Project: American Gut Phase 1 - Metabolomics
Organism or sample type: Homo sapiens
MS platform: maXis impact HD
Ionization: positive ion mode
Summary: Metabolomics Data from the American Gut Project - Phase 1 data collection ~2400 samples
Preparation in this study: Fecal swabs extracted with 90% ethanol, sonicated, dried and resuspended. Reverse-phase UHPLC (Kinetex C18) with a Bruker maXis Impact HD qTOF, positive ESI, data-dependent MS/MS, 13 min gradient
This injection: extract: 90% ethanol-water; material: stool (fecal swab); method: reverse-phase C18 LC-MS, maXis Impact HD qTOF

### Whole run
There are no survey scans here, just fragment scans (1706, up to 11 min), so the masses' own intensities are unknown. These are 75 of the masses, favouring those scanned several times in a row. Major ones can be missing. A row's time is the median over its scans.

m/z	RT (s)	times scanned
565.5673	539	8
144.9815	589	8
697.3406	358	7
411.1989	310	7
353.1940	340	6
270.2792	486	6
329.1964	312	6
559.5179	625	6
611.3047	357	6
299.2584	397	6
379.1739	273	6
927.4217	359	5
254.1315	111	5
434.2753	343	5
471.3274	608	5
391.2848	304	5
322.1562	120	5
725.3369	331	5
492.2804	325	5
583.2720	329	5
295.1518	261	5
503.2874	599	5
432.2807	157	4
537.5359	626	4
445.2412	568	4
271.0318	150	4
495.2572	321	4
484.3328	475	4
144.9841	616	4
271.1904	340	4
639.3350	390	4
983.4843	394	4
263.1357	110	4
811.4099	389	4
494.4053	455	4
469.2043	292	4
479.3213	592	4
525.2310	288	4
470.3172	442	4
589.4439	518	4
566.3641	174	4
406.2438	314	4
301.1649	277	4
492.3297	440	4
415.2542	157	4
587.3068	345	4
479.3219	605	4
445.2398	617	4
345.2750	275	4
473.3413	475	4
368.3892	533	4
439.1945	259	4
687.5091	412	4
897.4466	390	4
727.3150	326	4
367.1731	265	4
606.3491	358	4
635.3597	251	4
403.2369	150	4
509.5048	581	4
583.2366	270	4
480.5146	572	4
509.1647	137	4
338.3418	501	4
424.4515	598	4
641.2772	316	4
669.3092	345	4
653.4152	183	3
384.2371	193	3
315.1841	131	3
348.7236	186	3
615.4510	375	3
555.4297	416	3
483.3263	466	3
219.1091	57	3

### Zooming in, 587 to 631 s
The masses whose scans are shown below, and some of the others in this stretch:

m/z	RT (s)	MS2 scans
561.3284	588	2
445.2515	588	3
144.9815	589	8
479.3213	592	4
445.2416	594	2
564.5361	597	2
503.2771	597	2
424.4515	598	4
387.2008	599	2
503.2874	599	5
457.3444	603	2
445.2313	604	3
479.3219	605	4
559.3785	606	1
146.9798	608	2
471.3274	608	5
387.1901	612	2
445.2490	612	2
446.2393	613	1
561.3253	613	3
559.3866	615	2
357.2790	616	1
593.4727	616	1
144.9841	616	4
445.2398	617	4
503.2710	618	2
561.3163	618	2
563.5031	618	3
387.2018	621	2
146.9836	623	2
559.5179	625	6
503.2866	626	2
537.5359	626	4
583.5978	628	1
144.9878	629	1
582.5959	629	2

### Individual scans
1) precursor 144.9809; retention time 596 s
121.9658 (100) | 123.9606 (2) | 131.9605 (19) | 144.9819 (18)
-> Likely inorganic or metal-containing ion.

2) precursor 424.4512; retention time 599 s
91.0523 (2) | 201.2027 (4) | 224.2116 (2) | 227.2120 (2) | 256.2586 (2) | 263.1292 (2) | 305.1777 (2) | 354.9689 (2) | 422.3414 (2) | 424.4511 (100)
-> Best ion formula, uncertain: C28H58NO+. A better scan would help confirm this.

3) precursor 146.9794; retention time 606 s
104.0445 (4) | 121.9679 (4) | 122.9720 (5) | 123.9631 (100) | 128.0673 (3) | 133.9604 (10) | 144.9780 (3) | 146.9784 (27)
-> Likely inorganic or metal-containing ion.

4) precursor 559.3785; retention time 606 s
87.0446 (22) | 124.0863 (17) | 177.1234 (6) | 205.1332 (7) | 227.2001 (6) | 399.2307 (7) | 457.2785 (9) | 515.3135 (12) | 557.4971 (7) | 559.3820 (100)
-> Low-mass fragments fit 124.0863 C6H10N3+, 87.0446 C4H7O2+.

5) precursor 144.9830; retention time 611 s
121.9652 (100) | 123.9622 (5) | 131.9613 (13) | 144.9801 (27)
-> Best ion formula, uncertain: C5H2N2NaS+. A better scan would help confirm this. Much of the strong signal is not assigned to this ion.

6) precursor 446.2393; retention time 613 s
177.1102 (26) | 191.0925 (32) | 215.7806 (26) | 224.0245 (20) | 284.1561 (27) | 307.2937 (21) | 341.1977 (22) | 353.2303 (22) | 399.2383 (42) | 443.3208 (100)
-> Best ion formula, uncertain: C22H32N5O5+.

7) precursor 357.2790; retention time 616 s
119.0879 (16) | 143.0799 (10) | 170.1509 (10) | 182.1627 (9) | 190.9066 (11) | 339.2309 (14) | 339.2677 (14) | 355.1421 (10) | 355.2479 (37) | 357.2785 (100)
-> Best ion formula, uncertain: C24H37O2+.

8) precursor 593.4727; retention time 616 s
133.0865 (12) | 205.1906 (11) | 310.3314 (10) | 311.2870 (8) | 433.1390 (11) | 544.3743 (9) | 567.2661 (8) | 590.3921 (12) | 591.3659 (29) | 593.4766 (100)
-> Best ion formula, uncertain: C34H66NaO6+. This ion alone may not settle the call.

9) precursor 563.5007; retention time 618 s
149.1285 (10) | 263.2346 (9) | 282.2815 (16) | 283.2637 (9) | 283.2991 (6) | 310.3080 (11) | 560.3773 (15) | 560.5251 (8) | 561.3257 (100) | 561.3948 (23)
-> Ion formula C36H67O4+; adduct and structure open. A better scan would help confirm this. Much of the strong signal is not assigned to this ion.

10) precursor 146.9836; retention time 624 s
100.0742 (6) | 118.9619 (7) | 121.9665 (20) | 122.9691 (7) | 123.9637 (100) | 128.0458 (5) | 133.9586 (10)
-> Likely inorganic or metal-containing ion.

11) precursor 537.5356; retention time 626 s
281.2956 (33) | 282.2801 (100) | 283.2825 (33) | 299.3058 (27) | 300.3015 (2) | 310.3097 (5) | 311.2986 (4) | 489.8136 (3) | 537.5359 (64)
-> [M+H]+ of C34H68N2O2; a weak lead is N-[2-(hexadecanoylamino)ethyl]hexadecanamide, CCCCCCCCCCCCCCCC(=O)NCCNC(=O)CCCCCCCCCCCCCCC or something close to it. Class: Fatty Acyls.
Assigned peaks:
- 281.2956 = C18H37N2+
- 282.2801 = C18H36NO+
- 299.3058 = C18H39N2O+
- 310.3097 = C20H40NO+
- 537.5359 = precursor

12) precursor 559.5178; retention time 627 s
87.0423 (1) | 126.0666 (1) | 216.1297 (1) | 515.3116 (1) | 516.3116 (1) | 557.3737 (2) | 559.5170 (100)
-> Appears at about the same time as scan 11, and the two masses fit one molecule, C34H68N2O2, as [M+H]+ there and [M+Na]+ here. That would make the ion C34H68N2NaO2+.

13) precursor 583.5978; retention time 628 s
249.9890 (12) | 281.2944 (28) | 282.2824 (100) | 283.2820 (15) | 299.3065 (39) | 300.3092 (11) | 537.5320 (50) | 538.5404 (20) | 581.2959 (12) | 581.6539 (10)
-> Best ion formula, uncertain: C36H76N3O2+. The selected precursor is its M+1 isotope peak.

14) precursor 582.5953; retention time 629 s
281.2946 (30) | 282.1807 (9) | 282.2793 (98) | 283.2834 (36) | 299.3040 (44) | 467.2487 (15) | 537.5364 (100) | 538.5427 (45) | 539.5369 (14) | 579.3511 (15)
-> Likely N-[2-(hexadecanoylamino)ethyl]octadecanamide, CCCCCCCCCCCCCCCCCC(=O)NCCNC(=O)CCCCCCCCCCCCCCC or a close isomer (C36H72N2O2, [M+NH4]+).
Assigned peaks:
- 281.2946 = C18H37N2+
- 282.2793 = C18H36NO+
- 299.3040 = C18H39N2O+
- 537.5364 = C34H69N2O2+ (C2H7N lost)

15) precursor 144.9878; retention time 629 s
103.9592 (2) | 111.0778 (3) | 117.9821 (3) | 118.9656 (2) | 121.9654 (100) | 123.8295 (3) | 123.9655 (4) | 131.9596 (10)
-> Likely inorganic or metal-containing ion.

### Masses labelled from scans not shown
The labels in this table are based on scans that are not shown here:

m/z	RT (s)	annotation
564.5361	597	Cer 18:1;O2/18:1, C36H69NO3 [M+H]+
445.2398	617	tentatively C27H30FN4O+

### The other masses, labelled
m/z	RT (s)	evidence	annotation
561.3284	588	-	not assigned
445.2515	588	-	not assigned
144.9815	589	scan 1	probably an inorganic or metal-containing ion
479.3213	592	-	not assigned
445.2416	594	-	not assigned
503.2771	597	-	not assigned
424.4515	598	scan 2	tentatively C28H58NO+
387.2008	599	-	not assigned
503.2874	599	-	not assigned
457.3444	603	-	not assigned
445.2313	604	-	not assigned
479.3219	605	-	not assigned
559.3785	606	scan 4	not assigned
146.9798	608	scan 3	probably an inorganic or metal-containing ion
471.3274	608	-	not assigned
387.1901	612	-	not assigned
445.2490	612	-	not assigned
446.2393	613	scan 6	tentatively C22H32N5O5+
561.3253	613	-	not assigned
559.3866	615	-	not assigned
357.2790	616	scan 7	tentatively C24H37O2+
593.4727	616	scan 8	tentatively C34H66NaO6+
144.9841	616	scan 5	tentatively C5H2N2NaS+ (the spectrum may be mixed)
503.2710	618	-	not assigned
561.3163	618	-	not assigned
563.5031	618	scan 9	probably C36H67O4+ (the spectrum may be mixed)
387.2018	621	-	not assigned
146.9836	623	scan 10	probably an inorganic or metal-containing ion
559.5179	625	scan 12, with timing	probably [M+Na]+ of the molecule that gives 537.5359 (tentatively N-[2-(hexadecanoylamino)ethyl]hexadecanamide or an isomer), usually a lab contaminant
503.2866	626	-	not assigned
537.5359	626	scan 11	tentatively N-[2-(hexadecanoylamino)ethyl]hexadecanamide or an isomer, C34H68N2O2 [M+H]+, usually a lab contaminant
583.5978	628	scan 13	perhaps an isotope peak of C36H76N3O2+
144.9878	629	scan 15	probably an inorganic or metal-containing ion
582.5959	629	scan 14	likely N-[2-(hexadecanoylamino)ethyl]octadecanamide or an isomer, C36H72N2O2 [M+NH4]+, usually a lab contaminant

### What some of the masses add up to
- At 626 s, 2 masses probably come from one molecule, tentatively N-[2-(hexadecanoylamino)ethyl]hexadecanamide or an isomer (C34H68N2O2), usually a lab contaminant: 537.5359 [M+H]+ and 559.5179 [M+Na]+.